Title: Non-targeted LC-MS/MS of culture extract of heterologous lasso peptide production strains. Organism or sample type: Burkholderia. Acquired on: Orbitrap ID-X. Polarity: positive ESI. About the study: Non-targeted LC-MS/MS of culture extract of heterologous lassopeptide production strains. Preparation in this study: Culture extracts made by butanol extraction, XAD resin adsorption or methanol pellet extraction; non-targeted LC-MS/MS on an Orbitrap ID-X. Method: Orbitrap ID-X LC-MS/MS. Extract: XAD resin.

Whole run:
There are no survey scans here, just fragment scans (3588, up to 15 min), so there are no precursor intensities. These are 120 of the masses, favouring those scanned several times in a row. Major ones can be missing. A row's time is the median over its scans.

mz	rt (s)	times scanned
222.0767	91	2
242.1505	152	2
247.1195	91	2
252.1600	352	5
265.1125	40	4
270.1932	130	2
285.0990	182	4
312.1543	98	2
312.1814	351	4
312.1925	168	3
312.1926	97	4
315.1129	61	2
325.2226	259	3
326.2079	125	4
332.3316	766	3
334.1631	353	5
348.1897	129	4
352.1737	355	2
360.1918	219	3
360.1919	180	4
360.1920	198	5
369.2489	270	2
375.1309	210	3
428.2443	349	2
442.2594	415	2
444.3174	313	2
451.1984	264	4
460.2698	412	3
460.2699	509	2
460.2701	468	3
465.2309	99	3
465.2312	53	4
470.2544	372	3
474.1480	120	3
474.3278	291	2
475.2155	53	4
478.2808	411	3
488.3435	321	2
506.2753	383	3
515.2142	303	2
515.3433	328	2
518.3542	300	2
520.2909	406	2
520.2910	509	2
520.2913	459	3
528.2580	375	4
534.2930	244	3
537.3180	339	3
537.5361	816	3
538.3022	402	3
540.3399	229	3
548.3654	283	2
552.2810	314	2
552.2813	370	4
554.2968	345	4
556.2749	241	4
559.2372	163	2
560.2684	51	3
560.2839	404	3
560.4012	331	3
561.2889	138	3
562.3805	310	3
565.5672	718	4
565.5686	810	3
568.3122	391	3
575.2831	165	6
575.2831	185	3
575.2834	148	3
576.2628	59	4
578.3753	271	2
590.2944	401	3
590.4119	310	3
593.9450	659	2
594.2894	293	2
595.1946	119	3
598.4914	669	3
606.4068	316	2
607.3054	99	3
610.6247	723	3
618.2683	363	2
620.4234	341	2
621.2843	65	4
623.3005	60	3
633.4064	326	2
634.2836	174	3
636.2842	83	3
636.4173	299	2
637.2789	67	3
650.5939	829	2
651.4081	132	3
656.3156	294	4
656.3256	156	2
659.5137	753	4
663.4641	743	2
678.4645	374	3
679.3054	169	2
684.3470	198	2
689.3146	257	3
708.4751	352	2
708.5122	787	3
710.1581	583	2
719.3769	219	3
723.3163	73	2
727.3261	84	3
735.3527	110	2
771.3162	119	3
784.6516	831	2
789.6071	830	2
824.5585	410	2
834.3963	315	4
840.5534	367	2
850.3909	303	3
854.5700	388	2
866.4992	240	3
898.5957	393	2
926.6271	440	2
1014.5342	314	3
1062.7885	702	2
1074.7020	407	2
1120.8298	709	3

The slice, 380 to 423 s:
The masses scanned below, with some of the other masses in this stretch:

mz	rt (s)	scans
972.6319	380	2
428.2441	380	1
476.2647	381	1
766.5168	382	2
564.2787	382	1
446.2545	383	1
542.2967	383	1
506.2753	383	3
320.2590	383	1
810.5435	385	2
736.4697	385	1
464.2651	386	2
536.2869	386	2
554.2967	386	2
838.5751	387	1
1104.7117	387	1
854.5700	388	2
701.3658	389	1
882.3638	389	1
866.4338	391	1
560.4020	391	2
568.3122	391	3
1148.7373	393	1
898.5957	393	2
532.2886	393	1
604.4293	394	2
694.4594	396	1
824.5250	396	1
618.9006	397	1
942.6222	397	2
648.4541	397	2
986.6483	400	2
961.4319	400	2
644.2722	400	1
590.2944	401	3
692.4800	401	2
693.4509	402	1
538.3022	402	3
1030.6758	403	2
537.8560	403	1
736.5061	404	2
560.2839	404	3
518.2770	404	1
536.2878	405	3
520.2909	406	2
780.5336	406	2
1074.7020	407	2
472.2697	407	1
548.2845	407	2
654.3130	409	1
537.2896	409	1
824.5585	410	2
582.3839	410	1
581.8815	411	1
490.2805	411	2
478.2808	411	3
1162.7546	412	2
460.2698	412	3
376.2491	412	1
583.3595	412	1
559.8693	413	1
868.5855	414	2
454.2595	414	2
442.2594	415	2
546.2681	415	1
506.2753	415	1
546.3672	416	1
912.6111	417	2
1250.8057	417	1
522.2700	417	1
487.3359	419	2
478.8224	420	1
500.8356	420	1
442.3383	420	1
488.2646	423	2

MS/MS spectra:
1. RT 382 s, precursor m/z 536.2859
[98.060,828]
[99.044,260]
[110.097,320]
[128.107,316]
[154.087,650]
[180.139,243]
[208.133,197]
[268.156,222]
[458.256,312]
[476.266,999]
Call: Ion formula C28H42NO9+; adduct and structure open. (p = 1.00).
Peaks: 476.266 C26H38NO7+ loss of C2H4O2 | 208.133 C12H18NO2+ | 180.139 C11H18NO+ | 154.087 C8H12NO2+ | 128.107 C7H14NO+ | 110.097 C7H12N+ | 99.044 C5H7O2+ | 98.060 C5H8NO+

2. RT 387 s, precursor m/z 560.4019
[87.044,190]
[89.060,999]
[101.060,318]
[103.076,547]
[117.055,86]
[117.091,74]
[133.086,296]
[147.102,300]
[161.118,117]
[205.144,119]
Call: C26H58NO11+; most likely C26H54O11 as [M+NH4]+. No structure assigned. (p = 0.96). Likely class: Organooxygen compounds.
Peaks: 205.144 C10H21O4+ | 161.118 C8H17O3+ | 147.102 C7H15O3+ | 117.091 C6H13O2+ | 117.055 C5H9O3+ | 103.076 C5H11O2+ | 101.060 C5H9O2+ | 89.060 C4H9O2+ | 87.044 C4H7O2+

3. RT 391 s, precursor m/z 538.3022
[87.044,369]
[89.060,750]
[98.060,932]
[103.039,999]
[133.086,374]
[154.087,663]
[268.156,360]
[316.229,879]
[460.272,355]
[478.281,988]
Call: C28H44NO9+; most likely C28H43NO9 as [M+H]+. No structure assigned. (p = 0.93).
Peaks: 478.281 C26H40NO7+ loss of C2H4O2 | 154.087 C8H12NO2+ | 103.039 C4H7O3+ | 98.060 C5H8NO+ | 89.060 C4H9O2+ | 87.044 C4H7O2+
Structure candidates for C28H43NO9 [M+H]+, most likely first: CC(=O)OC(C)C=CC(=O)NC1CC(C)C(CC=C(C)C=CC2CC(O)(CO)CC(CC(=O)O)O2)OC1C (in silico) (6%) | CCC(=O)OC(C)C=CC(=O)NC1CC(C)C(CC=C(C)C=CC2OC(C)(O)C(O)C3(CO3)C2O)OC1C (6%) | CC(=O)OC(C)C=CC(=O)NC1CC(C)C(CC=C(C)C=CC2OC(CC(=O)O)CC(CO)C2O)OC1C (4%) | not listed (84%)

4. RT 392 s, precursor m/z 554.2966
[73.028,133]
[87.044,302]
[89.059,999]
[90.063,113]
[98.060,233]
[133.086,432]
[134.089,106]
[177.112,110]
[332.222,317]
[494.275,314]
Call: C28H44NO10+; most likely C28H43NO10 as [M+H]+. No structure assigned. (p = 0.85).
Peaks: 494.275 C26H40NO8+ loss of C2H4O2 | 332.222 C20H30NO3+ | 177.112 C8H17O4+ | 98.060 C5H8NO+ | 89.059 C4H9O2+ | 87.044 C4H7O2+ | 73.028 C3H5O2+

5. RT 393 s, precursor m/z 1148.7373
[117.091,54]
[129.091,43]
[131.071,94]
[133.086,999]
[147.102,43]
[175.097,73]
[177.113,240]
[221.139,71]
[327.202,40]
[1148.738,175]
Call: Fragments with one fitting formula: 131.071 C6H11O3+, 117.091 C6H13O2+.

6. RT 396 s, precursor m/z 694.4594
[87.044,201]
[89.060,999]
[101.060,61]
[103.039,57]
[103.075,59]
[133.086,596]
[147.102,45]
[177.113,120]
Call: C31H68NO15+; most likely C31H64O15 as [M+NH4]+. No structure assigned. (p = 0.85). Likely class: Organooxygen compounds.
Peaks: 177.113 C8H17O4+ | 147.102 C7H15O3+ | 103.075 C5H11O2+ | 103.039 C4H7O3+ | 101.060 C5H9O2+ | 89.060 C4H9O2+ | 87.044 C4H7O2+

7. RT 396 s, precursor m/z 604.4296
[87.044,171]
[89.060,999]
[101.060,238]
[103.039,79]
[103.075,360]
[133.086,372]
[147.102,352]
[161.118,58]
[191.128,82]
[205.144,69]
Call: C28H62NO12+; most likely C28H58O12 as [M+NH4]+. No structure assigned. (p = 0.94). Likely class: Organooxygen compounds.
Peaks: 205.144 C10H21O4+ | 191.128 C9H19O4+ | 161.118 C8H17O3+ | 147.102 C7H15O3+ | 103.075 C5H11O2+ | 103.039 C4H7O3+ | 101.060 C5H9O2+ | 89.060 C4H9O2+ | 87.044 C4H7O2+

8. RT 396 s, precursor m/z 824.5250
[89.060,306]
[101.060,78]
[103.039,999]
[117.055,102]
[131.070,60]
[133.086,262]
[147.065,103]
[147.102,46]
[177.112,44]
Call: Fragments with one fitting formula: 147.065 C6H11O4+, 131.070 C6H11O3+, 117.055 C5H9O3+, 103.039 C4H7O3+, 101.060 C5H9O2+, 89.060 C4H9O2+. Possible markers: 89.060 (polyethylene glycol unit).

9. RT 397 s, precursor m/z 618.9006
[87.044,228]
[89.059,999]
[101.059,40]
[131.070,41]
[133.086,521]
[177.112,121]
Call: Fragments with one fitting formula: 89.059 C4H9O2+, 87.044 C4H7O2+. Possible markers: 89.059 (polyethylene glycol unit).

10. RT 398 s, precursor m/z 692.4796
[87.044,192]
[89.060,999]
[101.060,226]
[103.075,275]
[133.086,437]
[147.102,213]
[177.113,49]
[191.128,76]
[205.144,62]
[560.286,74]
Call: C32H70NO14+; most likely C32H66O14 as [M+NH4]+. No structure assigned. (p = 0.81). Likely class: Organooxygen compounds.
Peaks: 205.144 C10H21O4+ | 191.128 C9H19O4+ | 177.113 C8H17O4+ | 147.102 C7H15O3+ | 103.075 C5H11O2+ | 101.060 C5H9O2+ | 89.060 C4H9O2+ | 87.044 C4H7O2+

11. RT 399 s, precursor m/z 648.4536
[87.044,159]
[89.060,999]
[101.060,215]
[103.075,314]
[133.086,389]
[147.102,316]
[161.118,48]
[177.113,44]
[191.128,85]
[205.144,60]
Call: C30H66NO13+; most likely C30H62O13 as [M+NH4]+. No structure assigned. (p = 0.88). Likely class: Organooxygen compounds.
Peaks: 205.144 C10H21O4+ | 191.128 C9H19O4+ | 177.113 C8H17O4+ | 161.118 C8H17O3+ | 147.102 C7H15O3+ | 103.075 C5H11O2+ | 101.060 C5H9O2+ | 89.060 C4H9O2+ | 87.044 C4H7O2+

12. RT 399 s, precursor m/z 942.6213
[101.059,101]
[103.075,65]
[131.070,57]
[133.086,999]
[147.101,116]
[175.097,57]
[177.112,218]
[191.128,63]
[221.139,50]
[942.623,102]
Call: Fragments with one fitting formula: 147.101 C7H15O3+, 131.070 C6H11O3+, 103.075 C5H11O2+, 101.059 C5H9O2+.

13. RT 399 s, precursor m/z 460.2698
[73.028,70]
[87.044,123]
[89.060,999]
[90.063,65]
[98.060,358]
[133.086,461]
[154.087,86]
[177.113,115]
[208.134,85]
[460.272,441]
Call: Ion formula C26H38NO6+; adduct and structure open. (p = 0.99).
Peaks: 460.272 precursor | 208.134 C12H18NO2+ | 154.087 C8H12NO2+ | 98.060 C5H8NO+ | 87.044 C4H7O2+ | 73.028 C3H5O2+

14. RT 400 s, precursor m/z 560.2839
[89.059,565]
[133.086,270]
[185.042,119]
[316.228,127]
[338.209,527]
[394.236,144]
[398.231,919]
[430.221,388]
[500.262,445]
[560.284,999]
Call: Elutes with scan 3, and together they fit one molecule, C28H43NO9, as [M+H]+ there and [M+Na]+ here. The ion is then C28H43NNaO9+.
Peaks: 560.284 precursor | 500.262 C26H39NNaO7+ loss of C2H4O2 | 430.221 C22H33NNaO6+ loss of C6H10O3 | 398.231 C22H33NNaO4+ loss of C6H10O5 | 394.236 C23H33NNaO3+ loss of C5H10O6 | 338.209 C20H29NNaO2+ | 316.228 C20H30NO2+ | 185.042 C6H10NaO5+ | 89.059 C4H9O2+
Structure candidates for C28H43NO9 [M+Na]+, most likely first: CC(=O)OC(C)C=CC(=O)NC1CC(C)C(CC=C(C)C=CC2CC(O)(CO)CC(CC(=O)O)O2)OC1C (in silico) (12%) | CC(=O)OC(C)C=CC(=O)NC1CC(C)C(CC=C(C)C=CC2CC(C)(O)CC(O)(CC(=O)O)O2)OC1C (9%) | COC(=O)CC1CC(O)C(O)C(C=CC(C)=CCC2OC(C)C(NC(=O)C=CC(C)OC(C)=O)CC2C)O1 (3%) | not listed (76%)

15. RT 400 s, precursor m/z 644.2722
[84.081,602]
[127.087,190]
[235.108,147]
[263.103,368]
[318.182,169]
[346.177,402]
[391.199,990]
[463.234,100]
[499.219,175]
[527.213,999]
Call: Ion formula probably C34H38N5O8+. (p = 0.57).
Peaks: 527.213 C26H31N4O8+ loss of C8H7N | 499.219 C25H31N4O7+ loss of C9H7NO | 391.199 C19H27N4O5+ | 346.177 C18H24N3O4+ | 318.182 C17H24N3O3+ | 263.103 C13H15N2O4+ | 235.108 C12H15N2O3+ | 127.087 C6H11N2O+ | 84.081 C5H10N+

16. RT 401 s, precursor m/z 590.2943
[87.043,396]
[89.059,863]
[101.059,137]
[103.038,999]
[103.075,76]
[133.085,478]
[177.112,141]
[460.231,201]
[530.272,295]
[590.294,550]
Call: Ion formula probably C26H49KNO11+. Another ion of the same compound would help confirm this. (p = 0.51).
Peaks: 590.294 precursor | 530.272 C24H45KNO9+ loss of C2H4O2 | 460.231 C20H39KNO8+ loss of C6H10O3 | 177.112 C8H17O4+ | 103.075 C5H11O2+ | 103.038 C4H7O3+ | 101.059 C5H9O2+ | 89.059 C4H9O2+ | 87.043 C4H7O2+

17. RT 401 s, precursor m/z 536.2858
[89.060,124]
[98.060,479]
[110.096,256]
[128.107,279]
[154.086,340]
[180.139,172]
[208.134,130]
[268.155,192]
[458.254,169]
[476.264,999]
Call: [M+H]+ of C28H41NO9; a weak lead is Thailanstatin A, CC(=O)OC(C)C=CC(=O)NC1CC(C)C(CC=C(C)C=CC2OC(CC(=O)O)CC3(CO3)C2O)OC1C or something close to it. (p = 0.51).
Peaks: 476.264 C26H38NO7+ loss of C2H4O2 | 458.254 C26H36NO6+ loss of C2H6O3 | 268.155 C14H22NO4+ | 208.134 C12H18NO2+ | 180.139 C11H18NO+ | 154.086 C8H12NO2+ | 128.107 C7H14NO+ | 110.096 C7H12N+ | 98.060 C5H8NO+ | 89.060 C4H9O2+
Structure candidates for C28H41NO9 [M+H]+, most likely first: Thailanstatin A, CC(=O)OC(C)C=CC(=O)NC1CC(C)C(CC=C(C)C=CC2OC(CC(=O)O)CC3(CO3)C2O)OC1C (35%) | not listed (65%)

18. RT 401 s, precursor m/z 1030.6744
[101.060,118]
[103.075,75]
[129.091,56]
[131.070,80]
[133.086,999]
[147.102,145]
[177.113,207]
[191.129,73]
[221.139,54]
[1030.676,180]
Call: Fragments with one fitting formula: 147.102 C7H15O3+, 131.070 C6H11O3+, 129.091 C7H13O2+, 103.075 C5H11O2+, 101.060 C5H9O2+.

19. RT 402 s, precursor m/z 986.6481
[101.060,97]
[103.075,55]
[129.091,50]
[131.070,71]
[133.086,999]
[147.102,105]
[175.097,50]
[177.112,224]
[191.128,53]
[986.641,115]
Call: Fragments with one fitting formula: 147.102 C7H15O3+, 131.070 C6H11O3+, 129.091 C7H13O2+, 103.075 C5H11O2+, 101.060 C5H9O2+.

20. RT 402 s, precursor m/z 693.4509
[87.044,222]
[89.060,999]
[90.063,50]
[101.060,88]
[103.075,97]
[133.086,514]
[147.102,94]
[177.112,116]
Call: Tentative formulas, best first: C39H66O8P+, score 0.72. If right, neutral C39H65O8P, [M+H]+. Under C39H66O8P+: fragments: 147.102 C7H15O3+, 103.075 C5H11O2+, 101.060 C5H9O2+, 87.044 C4H7O2+.

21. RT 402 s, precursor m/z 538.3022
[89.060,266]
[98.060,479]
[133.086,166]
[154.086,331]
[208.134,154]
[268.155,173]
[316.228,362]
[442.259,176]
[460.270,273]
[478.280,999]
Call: Ion formula C28H44NO9+; adduct and structure open. (p = 1.00).
Peaks: 478.280 C26H40NO7+ loss of C2H4O2 | 460.270 C26H38NO6+ loss of C2H6O3 | 442.259 C26H36NO5+ | 316.228 C20H30NO2+ | 268.155 C14H22NO4+ | 208.134 C12H18NO2+ | 154.086 C8H12NO2+ | 98.060 C5H8NO+ | 89.060 C4H9O2+

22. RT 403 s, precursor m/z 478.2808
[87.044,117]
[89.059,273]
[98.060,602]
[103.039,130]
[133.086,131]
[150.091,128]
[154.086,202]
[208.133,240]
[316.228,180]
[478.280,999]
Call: Ion formula C26H40NO7+; adduct and structure open. (p = 0.99).
Peaks: 478.280 precursor | 316.228 C20H30NO2+ loss of C6H10O5 | 208.133 C12H18NO2+ | 154.086 C8H12NO2+ | 150.091 C9H12NO+ | 103.039 C4H7O3+ | 98.060 C5H8NO+ | 87.044 C4H7O2+

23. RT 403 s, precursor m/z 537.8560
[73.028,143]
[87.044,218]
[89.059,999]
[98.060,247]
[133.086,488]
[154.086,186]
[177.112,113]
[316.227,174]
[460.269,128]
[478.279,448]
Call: Fragments with one fitting formula: 154.086 C8H12NO2+, 98.060 C5H8NO+, 89.059 C4H9O2+, 87.044 C4H7O2+, 73.028 C3H5O2+. Possible markers: 89.059 (polyethylene glycol unit).

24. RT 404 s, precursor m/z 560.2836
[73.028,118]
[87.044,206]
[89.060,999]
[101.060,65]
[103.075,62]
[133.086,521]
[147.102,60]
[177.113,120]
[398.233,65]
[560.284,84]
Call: This mass peaks at the same time as that of scan 3, and the two masses fit one molecule, C28H43NO9, as [M+H]+ there and [M+Na]+ here. So this ion is probably C28H43NNaO9+.
Peaks: 560.284 precursor | 398.233 C24H32NO4+ | 177.113 C8H17O4+ | 147.102 C7H15O3+ | 103.075 C5H11O2+ | 101.060 C5H9O2+ | 89.060 C4H9O2+ | 87.044 C4H7O2+ | 73.028 C3H5O2+

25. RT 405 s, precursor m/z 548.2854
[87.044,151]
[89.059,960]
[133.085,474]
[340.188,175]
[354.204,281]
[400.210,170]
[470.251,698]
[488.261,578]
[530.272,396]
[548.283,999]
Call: [M+Na]+ of C27H43NO9; a weak lead is Spliceostatin H, CC(=O)OC(C)C=CC(=O)NC1CC(C)C(CC=C(C)C=CC2OC(C)(O)CC(O)(CO)C2O)OC1C or something close to it. (p = 0.50).
Peaks: 548.283 precursor | 530.272 C27H41NNaO8+ loss of H2O | 488.261 C25H39NNaO7+ loss of C2H4O2 | 470.251 C25H37NNaO6+ loss of C2H6O3 | 400.210 C21H31NNaO5+ loss of C6H12O4 | 354.204 C20H29NNaO3+ loss of C7H14O6 | 340.188 C19H27NNaO3+ | 89.059 C4H9O2+ | 87.044 C4H7O2+
Structure candidates for C27H43NO9 [M+Na]+, most likely first: Spliceostatin H, CC(=O)OC(C)C=CC(=O)NC1CC(C)C(CC=C(C)C=CC2OC(C)(O)CC(O)(CO)C2O)OC1C (11%) | CC(=O)OC(C)C=CC(=O)NC1CC(C)C(CC=C(C)CCC2OC(C)(O)C(O)C3(CO3)C2O)OC1C (4%) | not listed (85%)

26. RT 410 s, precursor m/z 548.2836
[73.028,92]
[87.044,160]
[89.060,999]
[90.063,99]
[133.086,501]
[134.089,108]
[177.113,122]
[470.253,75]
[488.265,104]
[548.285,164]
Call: C27H43NNaO9+; most likely C27H43NO9 as [M+Na]+. No structure assigned. (p = 0.97).
Peaks: 548.285 precursor | 488.265 C27H38NO7+ | 470.253 C27H36NO6+ | 177.113 C8H17O4+ | 89.060 C4H9O2+ | 87.044 C4H7O2+ | 73.028 C3H5O2+
Structure candidates for C27H43NO9 [M+Na]+, most likely first: Spliceostatin H, CC(=O)OC(C)C=CC(=O)NC1CC(C)C(CC=C(C)C=CC2OC(C)(O)CC(O)(CO)C2O)OC1C (11%) | CC(=O)OC(C)C=CC(=O)NC1CC(C)C(CC=C(C)CCC2OC(C)(O)C(O)C3(CO3)C2O)OC1C (4%) | not listed (85%)

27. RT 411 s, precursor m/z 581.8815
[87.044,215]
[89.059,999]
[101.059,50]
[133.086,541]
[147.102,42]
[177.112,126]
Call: Fragments with one fitting formula: 101.059 C5H9O2+, 89.059 C4H9O2+, 87.044 C4H7O2+. Possible markers: 89.059 (polyethylene glycol unit).

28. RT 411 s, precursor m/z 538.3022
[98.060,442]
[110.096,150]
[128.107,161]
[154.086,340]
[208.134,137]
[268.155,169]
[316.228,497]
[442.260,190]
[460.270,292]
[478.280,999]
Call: Ion formula C28H44NO9+; adduct and structure open. (p = 1.00).
Peaks: 478.280 C26H40NO7+ loss of C2H4O2 | 460.270 C26H38NO6+ loss of C2H6O3 | 442.260 C26H36NO5+ | 316.228 C20H30NO2+ | 268.155 C14H22NO4+ | 208.134 C12H18NO2+ | 154.086 C8H12NO2+ | 128.107 C7H14NO+ | 110.096 C7H12N+ | 98.060 C5H8NO+

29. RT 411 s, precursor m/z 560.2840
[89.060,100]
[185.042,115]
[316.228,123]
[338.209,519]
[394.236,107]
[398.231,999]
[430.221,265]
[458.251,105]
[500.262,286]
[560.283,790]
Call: This mass peaks at the same time as that of scan 3, and the two masses fit one molecule, C28H43NO9, as [M+H]+ there and [M+Na]+ here. So this ion is probably C28H43NNaO9+.
Peaks: 560.283 precursor | 500.262 C26H39NNaO7+ loss of C2H4O2 | 458.251 C24H37NNaO6+ loss of C4H6O3 | 430.221 C22H33NNaO6+ loss of C6H10O3 | 398.231 C22H33NNaO4+ loss of C6H10O5 | 394.236 C23H33NNaO3+ loss of C5H10O6 | 338.209 C20H29NNaO2+ | 316.228 C20H30NO2+ | 185.042 C6H10NaO5+ | 89.060 C4H9O2+
Structure candidates for C28H43NO9 [M+Na]+, most likely first: CC(=O)OC(C)C=CC(=O)NC1CC(C)C(CC=C(C)C=CC2CC(O)(CO)CC(CC(=O)O)O2)OC1C (in silico) (12%) | CC(=O)OC(C)C=CC(=O)NC1CC(C)C(CC=C(C)C=CC2CC(C)(O)CC(O)(CC(=O)O)O2)OC1C (9%) | COC(=O)CC1CC(O)C(O)C(C=CC(C)=CCC2OC(C)C(NC(=O)C=CC(C)OC(C)=O)CC2C)O1 (3%) | not listed (76%)

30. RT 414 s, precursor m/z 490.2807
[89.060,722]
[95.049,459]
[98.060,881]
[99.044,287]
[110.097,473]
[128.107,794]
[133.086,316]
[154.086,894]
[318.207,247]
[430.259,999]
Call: Ion formula C27H40NO7+; adduct and structure open. (p = 1.00).
Peaks: 430.259 C25H36NO5+ loss of C2H4O2 | 318.207 C19H28NO3+ loss of C8H12O4 | 154.086 C8H12NO2+ | 128.107 C7H14NO+ | 110.097 C7H12N+ | 99.044 C5H7O2+ | 98.060 C5H8NO+ | 95.049 C6H7O+

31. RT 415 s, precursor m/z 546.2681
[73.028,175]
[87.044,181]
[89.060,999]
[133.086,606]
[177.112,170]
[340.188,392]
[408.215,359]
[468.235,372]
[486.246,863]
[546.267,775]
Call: C27H41NNaO9+; most likely C27H41NO9 as [M+Na]+. No structure assigned. (p = 0.90). Likely class: Fatty Acyls. A better scan would help confirm this.
Peaks: 546.267 precursor | 486.246 C25H37NNaO7+ loss of C2H4O2 | 468.235 C25H35NNaO6+ loss of C2H6O3 | 408.215 C23H31NNaO4+ loss of C4H10O5 | 340.188 C19H27NNaO3+ | 177.112 C8H17O4+ | 89.060 C4H9O2+ | 87.044 C4H7O2+ | 73.028 C3H5O2+
Structure candidates for C27H41NO9 [M+Na]+, most likely first: CC(=O)OC(C)C=CC(=O)NC1CC(C)C(CC=C(C)C=CC2OC(C)(O)C(O)C3(CO3)C2O)OC1C (23%) | not listed (77%)

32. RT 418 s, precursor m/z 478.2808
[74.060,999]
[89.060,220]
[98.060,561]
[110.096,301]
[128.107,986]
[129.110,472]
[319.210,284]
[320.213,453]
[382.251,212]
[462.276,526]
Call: C26H40NO7+; most likely C26H39NO7 as [M+H]+. No structure assigned. (p = 0.85).
Peaks: 382.251 C25H34O3+• | 320.213 C23H28O+• | 128.107 C7H14NO+ | 110.096 C7H12N+ | 98.060 C5H8NO+ | 74.060 C3H8NO+

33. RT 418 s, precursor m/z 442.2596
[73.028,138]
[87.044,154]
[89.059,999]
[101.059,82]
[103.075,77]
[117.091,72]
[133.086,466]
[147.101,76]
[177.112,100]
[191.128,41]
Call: Elutes with scan 32, and the two masses fit one molecule, C26H39NO7, as [M+H]+ there and [M+H-2H2O]+ here. That would make the ion C26H36NO5+.
Peaks: 191.128 C9H19O4+ | 147.101 C7H15O3+ | 117.091 C6H13O2+ | 103.075 C5H11O2+ | 101.059 C5H9O2+ | 87.044 C4H7O2+ | 73.028 C3H5O2+

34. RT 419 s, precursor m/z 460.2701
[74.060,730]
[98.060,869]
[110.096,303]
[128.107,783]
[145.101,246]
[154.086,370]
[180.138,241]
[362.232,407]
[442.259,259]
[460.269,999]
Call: Comes out with scan 32, and together they fit one molecule, C26H39NO7, as [M+H]+ there and [M+H-H2O]+ here. The ion is then C26H38NO6+.
Peaks: 460.269 precursor | 442.259 C26H36NO5+ loss of H2O | 362.232 C21H32NO4+ loss of C5H6O2 | 180.138 C11H18NO+ | 154.086 C8H12NO2+ | 145.101 C11H13+ | 128.107 C7H14NO+ | 110.096 C7H12N+ | 98.060 C5H8NO+ | 74.060 C3H8NO+

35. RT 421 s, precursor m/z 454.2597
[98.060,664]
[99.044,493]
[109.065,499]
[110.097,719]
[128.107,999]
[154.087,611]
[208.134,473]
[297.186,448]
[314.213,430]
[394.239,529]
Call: Ion formula C27H36NO5+; adduct and structure open. (p = 0.99).
Peaks: 394.239 C25H32NO3+ loss of C2H4O2 | 314.213 C20H28NO2+ loss of C7H8O3 | 297.186 C20H25O2+ loss of C7H11NO3 | 208.134 C12H18NO2+ | 154.087 C8H12NO2+ | 128.107 C7H14NO+ | 110.097 C7H12N+ | 109.065 C7H9O+ | 99.044 C5H7O2+ | 98.060 C5H8NO+

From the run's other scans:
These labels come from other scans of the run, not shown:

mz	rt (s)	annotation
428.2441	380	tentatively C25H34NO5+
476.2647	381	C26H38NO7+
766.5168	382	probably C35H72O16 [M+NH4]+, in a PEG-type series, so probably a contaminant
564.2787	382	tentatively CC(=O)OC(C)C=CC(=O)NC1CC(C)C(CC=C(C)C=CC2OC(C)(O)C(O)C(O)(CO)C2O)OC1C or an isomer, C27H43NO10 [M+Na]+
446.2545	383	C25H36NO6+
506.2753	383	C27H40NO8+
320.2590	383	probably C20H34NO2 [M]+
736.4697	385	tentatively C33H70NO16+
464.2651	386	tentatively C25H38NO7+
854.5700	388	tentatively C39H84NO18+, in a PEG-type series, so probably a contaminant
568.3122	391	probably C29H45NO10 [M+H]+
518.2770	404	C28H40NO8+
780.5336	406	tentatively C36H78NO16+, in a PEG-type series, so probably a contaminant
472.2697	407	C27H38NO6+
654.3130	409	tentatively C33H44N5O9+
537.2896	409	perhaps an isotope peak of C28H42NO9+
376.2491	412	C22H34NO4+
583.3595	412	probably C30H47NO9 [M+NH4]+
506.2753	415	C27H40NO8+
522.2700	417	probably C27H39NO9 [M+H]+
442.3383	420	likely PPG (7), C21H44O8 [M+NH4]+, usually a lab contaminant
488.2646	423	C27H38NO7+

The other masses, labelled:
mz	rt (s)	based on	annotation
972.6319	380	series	likely a PEG-type polymer or detergent, in a series with steps of C2H4O
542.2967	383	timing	probably [M+H]+ of the molecule that gives 564.2787 (C27H43NO10)
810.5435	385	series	likely a PEG-type polymer or detergent, in a series with steps of C2H4O
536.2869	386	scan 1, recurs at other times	C28H42NO9+ (perhaps background, or a peak's tail)
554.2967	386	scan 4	probably C28H43NO10 [M+H]+
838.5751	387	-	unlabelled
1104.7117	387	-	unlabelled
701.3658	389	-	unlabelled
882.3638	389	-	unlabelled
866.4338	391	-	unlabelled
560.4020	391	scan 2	probably C26H54O11 [M+NH4]+, in a PEG-type series, so probably a contaminant
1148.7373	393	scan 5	unlabelled
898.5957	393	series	likely a PEG-type polymer or detergent, in a series with steps of C2H4O
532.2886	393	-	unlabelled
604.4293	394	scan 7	probably C28H58O12 [M+NH4]+, in a PEG-type series, so probably a contaminant
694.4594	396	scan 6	probably C31H64O15 [M+NH4]+
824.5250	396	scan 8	unlabelled
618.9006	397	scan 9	unlabelled
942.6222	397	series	likely a PEG-type polymer or detergent, in a series with steps of C2H4O
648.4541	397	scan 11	probably C30H62O13 [M+NH4]+, in a PEG-type series, so probably a contaminant
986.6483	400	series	likely a PEG-type polymer or detergent, in a series with steps of C2H4O
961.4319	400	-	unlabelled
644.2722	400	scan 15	tentatively C34H38N5O8+
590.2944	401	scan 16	tentatively C26H49KNO11+
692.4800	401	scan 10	probably C32H66O14 [M+NH4]+, in a PEG-type series, so probably a contaminant
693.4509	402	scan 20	unlabelled
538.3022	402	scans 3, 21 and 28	probably C28H43NO9 [M+H]+
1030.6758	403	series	likely a PEG-type polymer or detergent, in a series with steps of C2H4O
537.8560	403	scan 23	unlabelled
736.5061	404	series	likely a PEG-type polymer or detergent, in a series with steps of C2H4O
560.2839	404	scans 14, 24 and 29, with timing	probably [M+Na]+ of the molecule that gives 538.3022 (C28H43NO9)
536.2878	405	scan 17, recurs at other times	tentatively Thailanstatin A or an isomer, C28H41NO9 [M+H]+ (perhaps background, or a peak's tail)
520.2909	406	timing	probably [M+H-H2O]+ of the molecule that gives 538.3022 (C28H43NO9)
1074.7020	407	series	likely a PEG-type polymer or detergent, in a series with steps of C2H4O
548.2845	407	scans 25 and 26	tentatively Spliceostatin H or an isomer, C27H43NO9 [M+Na]+
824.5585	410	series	likely a PEG-type polymer or detergent, in a series with steps of C2H4O
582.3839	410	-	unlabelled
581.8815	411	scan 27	unlabelled
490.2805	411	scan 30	C27H40NO7+
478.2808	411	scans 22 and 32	probably C26H39NO7 [M+H]+
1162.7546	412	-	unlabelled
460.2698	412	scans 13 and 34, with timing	probably [M+H-H2O]+ of the molecule that gives 478.2808 (C26H39NO7)
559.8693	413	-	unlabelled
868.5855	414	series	likely a PEG-type polymer or detergent, in a series with steps of C2H4O
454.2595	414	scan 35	C27H36NO5+
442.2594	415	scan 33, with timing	probably [M+H-2H2O]+ of the molecule that gives 478.2808 (C26H39NO7)
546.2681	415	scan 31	probably C27H41NO9 [M+Na]+
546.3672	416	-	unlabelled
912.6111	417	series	likely a PEG-type polymer or detergent, in a series with steps of C2H4O
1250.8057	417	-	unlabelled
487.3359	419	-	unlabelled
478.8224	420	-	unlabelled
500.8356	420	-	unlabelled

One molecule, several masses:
- At 382 s, 2 masses probably come from one molecule, tentatively CC(=O)OC(C)C=CC(=O)NC1CC(C)C(CC=C(C)C=CC2OC(C)(O)C(O)C(O)(CO)C2O)OC1C or an isomer (C27H43NO10): 564.2787 [M+Na]+ and 542.2967 [M+H]+.
- At 402 s, 3 masses probably come from one molecule, C28H43NO9: 538.3022 [M+H]+, 560.2839 [M+Na]+ and 520.2909 [M+H-H2O]+.
- At 411 s, 3 masses probably come from one molecule, C26H39NO7: 478.2808 [M+H]+, 460.2698 [M+H-H2O]+ and 442.2594 [M+H-2H2O]+.